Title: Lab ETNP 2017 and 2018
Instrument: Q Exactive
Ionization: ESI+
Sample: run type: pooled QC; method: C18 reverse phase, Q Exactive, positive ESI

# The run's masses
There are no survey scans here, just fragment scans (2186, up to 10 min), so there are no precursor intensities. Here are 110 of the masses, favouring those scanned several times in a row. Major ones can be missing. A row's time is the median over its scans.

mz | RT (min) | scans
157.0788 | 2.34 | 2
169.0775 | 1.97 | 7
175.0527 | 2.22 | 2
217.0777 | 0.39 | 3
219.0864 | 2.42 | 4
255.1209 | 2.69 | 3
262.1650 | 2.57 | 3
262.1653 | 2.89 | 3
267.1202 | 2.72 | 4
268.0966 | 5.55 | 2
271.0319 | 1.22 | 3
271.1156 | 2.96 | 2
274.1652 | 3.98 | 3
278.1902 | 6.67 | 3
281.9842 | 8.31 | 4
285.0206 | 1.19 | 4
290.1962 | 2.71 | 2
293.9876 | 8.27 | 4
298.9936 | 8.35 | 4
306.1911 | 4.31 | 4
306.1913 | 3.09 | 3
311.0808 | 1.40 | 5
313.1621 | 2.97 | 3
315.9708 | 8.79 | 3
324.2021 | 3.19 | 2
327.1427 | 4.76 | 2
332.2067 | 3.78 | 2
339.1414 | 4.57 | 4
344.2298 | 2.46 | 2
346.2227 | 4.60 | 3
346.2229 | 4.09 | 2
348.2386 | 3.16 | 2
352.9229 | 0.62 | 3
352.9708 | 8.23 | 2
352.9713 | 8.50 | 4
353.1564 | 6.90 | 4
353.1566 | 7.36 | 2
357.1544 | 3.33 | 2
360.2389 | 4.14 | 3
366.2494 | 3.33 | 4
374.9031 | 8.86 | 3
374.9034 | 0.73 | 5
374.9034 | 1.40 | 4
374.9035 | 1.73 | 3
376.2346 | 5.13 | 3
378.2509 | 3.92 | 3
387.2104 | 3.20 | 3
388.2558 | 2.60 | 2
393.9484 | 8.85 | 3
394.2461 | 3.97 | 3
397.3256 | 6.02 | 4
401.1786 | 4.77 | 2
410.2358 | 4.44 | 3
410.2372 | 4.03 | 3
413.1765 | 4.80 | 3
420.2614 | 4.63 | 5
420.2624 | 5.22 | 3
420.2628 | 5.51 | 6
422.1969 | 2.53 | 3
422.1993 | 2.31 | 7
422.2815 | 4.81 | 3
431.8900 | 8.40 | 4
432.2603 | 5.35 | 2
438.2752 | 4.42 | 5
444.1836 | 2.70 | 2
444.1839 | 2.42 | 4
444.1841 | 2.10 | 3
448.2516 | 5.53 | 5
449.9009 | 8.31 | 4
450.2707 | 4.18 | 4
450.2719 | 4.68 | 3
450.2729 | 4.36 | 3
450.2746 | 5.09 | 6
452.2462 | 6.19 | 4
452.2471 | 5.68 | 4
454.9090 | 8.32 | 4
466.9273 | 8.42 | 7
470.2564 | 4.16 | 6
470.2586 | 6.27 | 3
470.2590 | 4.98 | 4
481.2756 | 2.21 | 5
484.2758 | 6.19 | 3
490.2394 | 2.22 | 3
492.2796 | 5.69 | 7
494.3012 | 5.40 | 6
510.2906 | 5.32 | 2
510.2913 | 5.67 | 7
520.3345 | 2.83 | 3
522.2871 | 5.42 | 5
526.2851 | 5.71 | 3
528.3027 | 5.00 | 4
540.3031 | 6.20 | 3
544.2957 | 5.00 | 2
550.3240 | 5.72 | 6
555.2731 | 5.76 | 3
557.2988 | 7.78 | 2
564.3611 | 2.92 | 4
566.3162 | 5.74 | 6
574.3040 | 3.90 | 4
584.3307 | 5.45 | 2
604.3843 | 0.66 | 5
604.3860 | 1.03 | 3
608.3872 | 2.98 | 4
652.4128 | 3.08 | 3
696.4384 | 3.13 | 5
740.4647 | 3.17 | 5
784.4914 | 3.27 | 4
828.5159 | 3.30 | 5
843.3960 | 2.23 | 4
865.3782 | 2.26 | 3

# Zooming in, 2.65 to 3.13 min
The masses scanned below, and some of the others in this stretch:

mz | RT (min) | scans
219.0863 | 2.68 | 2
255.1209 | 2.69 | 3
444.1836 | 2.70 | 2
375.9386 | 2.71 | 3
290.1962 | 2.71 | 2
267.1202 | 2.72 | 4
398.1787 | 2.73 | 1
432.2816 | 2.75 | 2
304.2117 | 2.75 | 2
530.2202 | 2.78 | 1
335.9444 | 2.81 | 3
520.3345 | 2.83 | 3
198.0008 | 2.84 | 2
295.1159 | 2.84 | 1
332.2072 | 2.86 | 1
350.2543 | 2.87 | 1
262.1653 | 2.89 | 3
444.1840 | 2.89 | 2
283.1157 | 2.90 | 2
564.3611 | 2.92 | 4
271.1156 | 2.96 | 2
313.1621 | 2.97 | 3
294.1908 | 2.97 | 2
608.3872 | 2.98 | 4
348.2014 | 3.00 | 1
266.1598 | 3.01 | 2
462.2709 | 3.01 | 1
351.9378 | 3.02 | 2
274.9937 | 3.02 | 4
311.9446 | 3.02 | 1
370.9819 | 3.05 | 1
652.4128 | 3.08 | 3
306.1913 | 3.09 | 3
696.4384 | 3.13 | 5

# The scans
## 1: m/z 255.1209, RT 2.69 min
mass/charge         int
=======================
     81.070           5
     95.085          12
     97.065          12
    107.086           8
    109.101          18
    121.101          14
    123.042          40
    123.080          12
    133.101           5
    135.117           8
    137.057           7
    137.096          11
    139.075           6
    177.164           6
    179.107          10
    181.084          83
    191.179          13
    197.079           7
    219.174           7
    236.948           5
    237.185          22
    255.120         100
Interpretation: Ion C11H20NaO5+, likely [M+Na]+ of C11H20O5; structure open. (p = 0.77).
Peak formulas, by exact mass: 255.120 C11H20NaO5+ (precursor); 197.079 C8H14NaO4+ (loss of C3H6O); 181.084 C8H14NaO3+ (loss of C3H6O2); 179.107 C11H15O2+; 139.075 C8H11O2+; 137.057 C6H10NaO2+ (loss of C5H10O3); 135.117 C10H15+; 133.101 C10H13+; 109.101 C8H13+ (loss of C3H7NaO5); 107.086 C8H11+; 97.065 C6H9O+ (loss of C5H11NaO4); 95.085 C7H11+ (loss of C4H9NaO5); 81.070 C6H9+ (loss of C5H11NaO5)

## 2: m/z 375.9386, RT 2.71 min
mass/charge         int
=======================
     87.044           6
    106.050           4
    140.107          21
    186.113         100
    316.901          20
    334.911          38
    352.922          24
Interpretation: Likely inorganic or metal-containing ion. A better scan would help confirm this. (p = 0.69)

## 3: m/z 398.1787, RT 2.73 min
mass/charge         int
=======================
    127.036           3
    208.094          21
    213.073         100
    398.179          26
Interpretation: Formula candidates: C17H29NNaO8+, score 0.42.

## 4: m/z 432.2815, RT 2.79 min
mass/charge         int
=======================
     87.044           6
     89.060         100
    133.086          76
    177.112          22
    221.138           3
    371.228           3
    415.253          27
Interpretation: Likely Nonaethylene glycol, OCCOCCOCCOCCOCCOCCOCCOCCOCCO (C18H38O10, [M+NH4]+). (p = 0.87). Likely class: Organooxygen compounds.
Peak formulas, by exact mass: 415.253 C18H39O10+ (loss of NH3); 177.112 C8H17O4+ (piece *CCOCCOCCOCCO); 133.086 C6H13O3+ (piece *CCOCCOCCO); 89.060 C4H9O2+ (piece *CCOCCO); 87.044 C4H7O2+
Chance of each structure for C18H38O10 [M+NH4]+: Nonaethylene glycol, OCCOCCOCCOCCOCCOCCOCCOCCOCCO 87%; other 13%

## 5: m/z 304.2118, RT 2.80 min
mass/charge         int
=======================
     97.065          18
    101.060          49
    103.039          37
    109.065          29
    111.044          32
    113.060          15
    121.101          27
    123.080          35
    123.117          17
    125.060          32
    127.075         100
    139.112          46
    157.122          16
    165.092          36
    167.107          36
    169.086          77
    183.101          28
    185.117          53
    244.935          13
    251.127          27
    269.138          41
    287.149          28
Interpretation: Ion formula probably C15H30NO5+. (p = 0.64).
Peak formulas, by exact mass: 185.117 C10H17O3+ (loss of C5H13NO2); 167.107 C10H15O2+; 165.092 C10H13O2+; 157.122 C9H17O2+ (loss of C6H13NO3); 139.112 C9H15O+ (loss of C6H15NO4); 127.075 C7H11O2+ (loss of C8H19NO3); 125.060 C7H9O2+; 123.117 C9H15+ (loss of C6H15NO5); 113.060 C6H9O2+ (loss of C9H21NO3); 111.044 C6H7O2+; 109.065 C7H9O+; 103.039 C4H7O3+; 101.060 C5H9O2+; 97.065 C6H9O+

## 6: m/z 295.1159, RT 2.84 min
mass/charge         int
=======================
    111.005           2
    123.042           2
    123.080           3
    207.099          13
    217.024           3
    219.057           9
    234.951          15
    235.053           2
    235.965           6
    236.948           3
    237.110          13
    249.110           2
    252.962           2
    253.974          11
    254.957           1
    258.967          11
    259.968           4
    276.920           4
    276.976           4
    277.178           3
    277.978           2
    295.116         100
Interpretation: Ion formula probably C13H20NaO6+. A better scan would help confirm this.

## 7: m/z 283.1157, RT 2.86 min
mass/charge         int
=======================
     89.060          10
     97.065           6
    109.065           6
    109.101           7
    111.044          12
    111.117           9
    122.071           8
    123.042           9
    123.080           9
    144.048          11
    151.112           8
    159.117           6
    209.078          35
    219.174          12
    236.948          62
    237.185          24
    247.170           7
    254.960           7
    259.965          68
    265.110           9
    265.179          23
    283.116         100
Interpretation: Ion C12H20NaO6+, likely [M+Na]+ of C12H20O6; structure open. Much of the strong signal is not assigned to this ion.

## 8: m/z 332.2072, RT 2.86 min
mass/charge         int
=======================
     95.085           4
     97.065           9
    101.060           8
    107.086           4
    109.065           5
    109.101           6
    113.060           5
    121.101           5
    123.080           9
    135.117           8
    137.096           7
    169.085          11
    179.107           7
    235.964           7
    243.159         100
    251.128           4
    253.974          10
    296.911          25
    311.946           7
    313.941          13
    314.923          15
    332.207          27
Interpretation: Ion formula probably C16H30NO6+. This ion alone may not settle the call. (p = 0.51).
Peak formulas, by exact mass: 332.207 C16H30NO6+ (precursor); 243.159 C13H23O4+ (loss of C3H7NO2); 179.107 C11H15O2+; 169.085 C9H13O3+ (loss of C7H17NO3); 135.117 C10H15+ (loss of C6H15NO6); 113.060 C6H9O2+; 109.101 C8H13+; 109.065 C7H9O+; 107.086 C8H11+; 101.060 C5H9O2+; 97.065 C6H9O+; 95.085 C7H11+

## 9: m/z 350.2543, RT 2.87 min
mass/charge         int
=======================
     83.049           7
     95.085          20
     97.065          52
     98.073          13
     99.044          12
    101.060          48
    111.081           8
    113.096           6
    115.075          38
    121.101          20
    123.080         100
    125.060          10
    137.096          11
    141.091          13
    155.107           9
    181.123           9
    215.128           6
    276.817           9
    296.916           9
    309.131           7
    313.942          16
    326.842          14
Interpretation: Ion formula probably C17H36NO6+. The call may need more than this one scan. (p = 0.55).
Peak formulas, by exact mass: 181.123 C11H17O2+; 155.107 C9H15O2+; 141.091 C8H13O2+; 125.060 C7H9O2+; 115.075 C6H11O2+; 113.096 C7H13O+; 111.081 C7H11O+; 101.060 C5H9O2+; 99.044 C5H7O2+; 97.065 C6H9O+; 95.085 C7H11+; 83.049 C5H7O+

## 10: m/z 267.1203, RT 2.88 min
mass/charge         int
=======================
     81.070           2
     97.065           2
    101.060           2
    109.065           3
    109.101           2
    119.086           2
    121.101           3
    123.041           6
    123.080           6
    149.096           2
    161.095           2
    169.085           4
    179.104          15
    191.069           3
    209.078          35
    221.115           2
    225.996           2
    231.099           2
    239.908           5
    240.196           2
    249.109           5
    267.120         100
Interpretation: Ion C12H20NaO5+, likely [M+Na]+ of C12H20O5; structure open. (p = 0.80).
Peak formulas, by exact mass: 267.120 C12H20NaO5+ (precursor); 249.109 C12H18NaO4+ (loss of H2O); 221.115 C11H18NaO3+ (loss of CH2O2); 209.078 C9H14NaO4+ (loss of C3H6O); 191.069 C9H12NaO3+ (loss of C3H8O2); 179.104 C9H16NaO2+ (loss of C3H4O3); 169.085 C9H13O3+ (loss of C3H7NaO2); 161.095 C11H13O+; 149.096 C10H13O+; 119.086 C9H11+; 109.101 C8H13+ (loss of C4H7NaO5); 109.065 C7H9O+ (loss of C5H11NaO4); 101.060 C5H9O2+ (loss of C7H11NaO3); 97.065 C6H9O+ (loss of C6H11NaO4); 81.070 C6H9+ (loss of C6H11NaO5)

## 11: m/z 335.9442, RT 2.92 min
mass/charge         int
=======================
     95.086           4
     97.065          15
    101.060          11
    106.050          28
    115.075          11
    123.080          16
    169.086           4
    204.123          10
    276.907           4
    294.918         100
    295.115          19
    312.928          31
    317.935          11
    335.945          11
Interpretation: Likely inorganic or metal-containing ion. (p = 0.80)

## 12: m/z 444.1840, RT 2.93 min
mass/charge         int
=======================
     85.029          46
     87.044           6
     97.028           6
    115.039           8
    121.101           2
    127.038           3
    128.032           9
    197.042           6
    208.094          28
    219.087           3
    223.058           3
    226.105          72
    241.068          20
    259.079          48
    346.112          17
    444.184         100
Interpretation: Ion C18H31NNaO10+, likely [M+Na]+ of C18H31NO10; structure open. (p = 0.78).
Peak formulas, by exact mass: 444.184 C18H31NNaO10+ (precursor); 346.112 C12H21NNaO9+ (loss of C6H10O); 259.079 C9H16NaO7+ (loss of C9H15NO3); 241.068 C9H14NaO6+; 226.105 C9H17NNaO4+; 223.058 C9H12NaO5+; 219.087 C9H15O6+; 208.094 C9H15NNaO3+; 197.042 C7H10NaO5+; 128.032 C3H7NNaO3+; 127.038 C6H7O3+; 115.039 C5H7O3+; 97.028 C5H5O2+; 87.044 C4H7O2+; 85.029 C4H5O2+

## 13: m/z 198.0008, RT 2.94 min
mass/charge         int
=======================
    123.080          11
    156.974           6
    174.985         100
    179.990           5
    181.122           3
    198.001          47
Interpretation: Likely metal adduct ion. (p = 0.51)

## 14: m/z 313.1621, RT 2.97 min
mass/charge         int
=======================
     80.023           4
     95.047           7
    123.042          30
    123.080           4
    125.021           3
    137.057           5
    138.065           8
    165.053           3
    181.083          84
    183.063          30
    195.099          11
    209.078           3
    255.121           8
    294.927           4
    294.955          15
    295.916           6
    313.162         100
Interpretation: Ion C14H26NaO6+, likely [M+Na]+ of C14H26O6; structure open. (p = 0.87).
Peak formulas, by exact mass: 313.162 C14H26NaO6+ (precursor); 255.121 C11H20NaO5+ (loss of C3H6O); 195.099 C9H16NaO3+ (loss of C5H10O3); 183.063 C7H12NaO4+ (loss of C7H14O2); 181.083 C8H14NaO3+ (loss of C6H12O3); 165.053 C7H10NaO3+ (loss of C7H16O3); 137.057 C6H10NaO2+ (loss of C8H16O4); 95.047 C4H8NaO+

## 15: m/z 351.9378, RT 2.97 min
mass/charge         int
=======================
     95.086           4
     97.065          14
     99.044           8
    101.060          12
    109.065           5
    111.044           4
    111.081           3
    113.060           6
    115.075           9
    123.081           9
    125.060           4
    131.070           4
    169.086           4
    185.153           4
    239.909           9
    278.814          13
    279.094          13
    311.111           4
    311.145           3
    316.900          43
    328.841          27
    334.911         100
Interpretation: Likely inorganic or metal-containing ion. A better scan would help confirm this. (p = 0.78)

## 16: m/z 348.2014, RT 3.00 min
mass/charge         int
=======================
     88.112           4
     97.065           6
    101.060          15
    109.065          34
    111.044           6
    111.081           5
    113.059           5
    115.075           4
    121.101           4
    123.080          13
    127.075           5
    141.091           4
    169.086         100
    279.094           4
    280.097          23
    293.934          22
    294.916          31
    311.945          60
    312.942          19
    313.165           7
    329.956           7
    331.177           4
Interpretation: Ion formula probably C16H30NO7+. (p = 0.77).
Peak formulas, by exact mass: 313.165 C16H25O6+ (loss of H2O + NH3); 169.086 C9H13O3+ (loss of C7H17NO4); 127.075 C7H11O2+; 115.075 C6H11O2+; 113.059 C6H9O2+; 111.081 C7H11O+; 111.044 C6H7O2+; 109.065 C7H9O+; 101.060 C5H9O2+; 97.065 C6H9O+; 88.112 C5H14N+

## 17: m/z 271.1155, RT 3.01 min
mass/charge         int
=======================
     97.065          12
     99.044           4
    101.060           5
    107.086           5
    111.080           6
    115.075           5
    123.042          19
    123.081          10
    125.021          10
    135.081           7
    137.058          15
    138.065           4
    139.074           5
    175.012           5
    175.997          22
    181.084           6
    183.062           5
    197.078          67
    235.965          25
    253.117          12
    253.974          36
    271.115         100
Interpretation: Ion C11H20NaO6+, likely [M+Na]+ of C11H20O6; structure open. (p = 0.78).
Peak formulas, by exact mass: 271.115 C11H20NaO6+ (precursor); 197.078 C8H14NaO4+ (loss of C3H6O2); 183.062 C7H12NaO4+ (loss of C4H8O2); 181.084 C8H14NaO3+ (loss of C3H6O3); 139.074 C6H12NaO2+ (loss of C5H8O4); 137.058 C6H10NaO2+ (loss of C5H10O4); 135.081 C9H11O+; 125.021 C4H6NaO3+ (loss of C7H14O3); 115.075 C6H11O2+ (loss of C5H9NaO4); 111.080 C7H11O+ (loss of C4H9NaO5); 107.086 C8H11+; 101.060 C5H9O2+ (loss of C6H11NaO4); 99.044 C5H7O2+ (loss of C6H13NaO4); 97.065 C6H9O+ (loss of C5H11NaO5)

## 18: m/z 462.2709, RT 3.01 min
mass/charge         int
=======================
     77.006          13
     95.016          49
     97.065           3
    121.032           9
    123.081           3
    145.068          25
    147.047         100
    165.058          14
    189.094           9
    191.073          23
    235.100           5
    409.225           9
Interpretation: Formula candidates: C23H44NO4S2+, score 0.13.

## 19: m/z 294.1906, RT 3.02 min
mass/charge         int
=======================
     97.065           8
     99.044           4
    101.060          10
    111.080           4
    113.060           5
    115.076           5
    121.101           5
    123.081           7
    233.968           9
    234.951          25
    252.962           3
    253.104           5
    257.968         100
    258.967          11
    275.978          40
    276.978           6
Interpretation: Small ions: 101.060 C5H9O2+.

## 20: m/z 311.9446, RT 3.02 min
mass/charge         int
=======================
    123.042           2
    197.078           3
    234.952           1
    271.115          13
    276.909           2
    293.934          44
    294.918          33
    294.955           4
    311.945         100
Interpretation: Likely inorganic or metal-containing ion. (p = 0.80)

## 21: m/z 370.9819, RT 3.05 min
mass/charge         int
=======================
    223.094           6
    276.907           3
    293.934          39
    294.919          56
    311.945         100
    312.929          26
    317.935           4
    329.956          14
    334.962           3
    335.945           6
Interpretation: Likely inorganic or metal-containing ion. (p = 0.80)

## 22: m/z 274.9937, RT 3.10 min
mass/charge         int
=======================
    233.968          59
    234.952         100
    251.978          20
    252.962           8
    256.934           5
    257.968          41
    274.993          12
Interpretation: Likely inorganic or metal-containing ion. (p = 0.80)

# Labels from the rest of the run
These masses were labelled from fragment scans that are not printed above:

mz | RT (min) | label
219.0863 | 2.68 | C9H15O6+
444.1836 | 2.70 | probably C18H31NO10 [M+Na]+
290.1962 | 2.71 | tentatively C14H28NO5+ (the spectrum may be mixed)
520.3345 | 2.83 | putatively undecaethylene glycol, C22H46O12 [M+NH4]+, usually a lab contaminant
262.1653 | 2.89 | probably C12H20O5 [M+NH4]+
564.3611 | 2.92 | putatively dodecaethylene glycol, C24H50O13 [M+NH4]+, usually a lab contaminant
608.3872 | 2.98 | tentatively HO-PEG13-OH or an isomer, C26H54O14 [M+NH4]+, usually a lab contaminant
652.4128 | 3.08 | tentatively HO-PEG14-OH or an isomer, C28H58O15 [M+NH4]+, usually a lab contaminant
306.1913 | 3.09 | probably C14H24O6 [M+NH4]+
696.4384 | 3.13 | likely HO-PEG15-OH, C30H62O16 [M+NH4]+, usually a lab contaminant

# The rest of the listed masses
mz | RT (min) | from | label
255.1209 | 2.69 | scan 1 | probably C11H20O5 [M+Na]+
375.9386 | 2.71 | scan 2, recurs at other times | probably an inorganic or metal-containing ion (perhaps background, or a peak's tail)
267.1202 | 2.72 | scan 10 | probably C12H20O5 [M+Na]+
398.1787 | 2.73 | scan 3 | no label
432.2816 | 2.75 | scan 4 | likely Nonaethylene glycol, C18H38O10 [M+NH4]+, usually a lab contaminant
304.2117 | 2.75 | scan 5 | tentatively C15H30NO5+
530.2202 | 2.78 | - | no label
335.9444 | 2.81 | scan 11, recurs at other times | probably an inorganic or metal-containing ion (perhaps background, or a peak's tail)
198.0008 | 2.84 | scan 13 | probably a metal adduct ion
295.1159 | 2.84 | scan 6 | tentatively C13H20NaO6+
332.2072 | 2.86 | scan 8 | tentatively C16H30NO6+
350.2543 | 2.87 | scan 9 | tentatively C17H36NO6+
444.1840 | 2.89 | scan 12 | probably C18H31NO10 [M+Na]+
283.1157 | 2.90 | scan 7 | probably C12H20O6 [M+Na]+ (the spectrum may be mixed)
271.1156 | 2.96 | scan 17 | probably C11H20O6 [M+Na]+
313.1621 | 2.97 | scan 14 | probably C14H26O6 [M+Na]+
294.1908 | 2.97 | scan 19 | no label
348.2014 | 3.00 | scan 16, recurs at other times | tentatively C16H30NO7+ (perhaps background, or a peak's tail)
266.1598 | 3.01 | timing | probably [M+NH4]+ of the molecule that gives 271.1156 (C11H20O6)
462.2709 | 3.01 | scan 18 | no label
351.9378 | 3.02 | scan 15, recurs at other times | probably an inorganic or metal-containing ion (perhaps background, or a peak's tail)
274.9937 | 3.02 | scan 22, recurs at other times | probably an inorganic or metal-containing ion (perhaps background, or a peak's tail)
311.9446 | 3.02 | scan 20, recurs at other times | probably an inorganic or metal-containing ion (perhaps background, or a peak's tail)
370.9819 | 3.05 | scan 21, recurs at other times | probably an inorganic or metal-containing ion (perhaps background, or a peak's tail)

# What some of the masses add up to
- At 2.96 min, 2 masses probably come from one molecule, C11H20O6: 271.1156 [M+Na]+ and 266.1598 [M+NH4]+.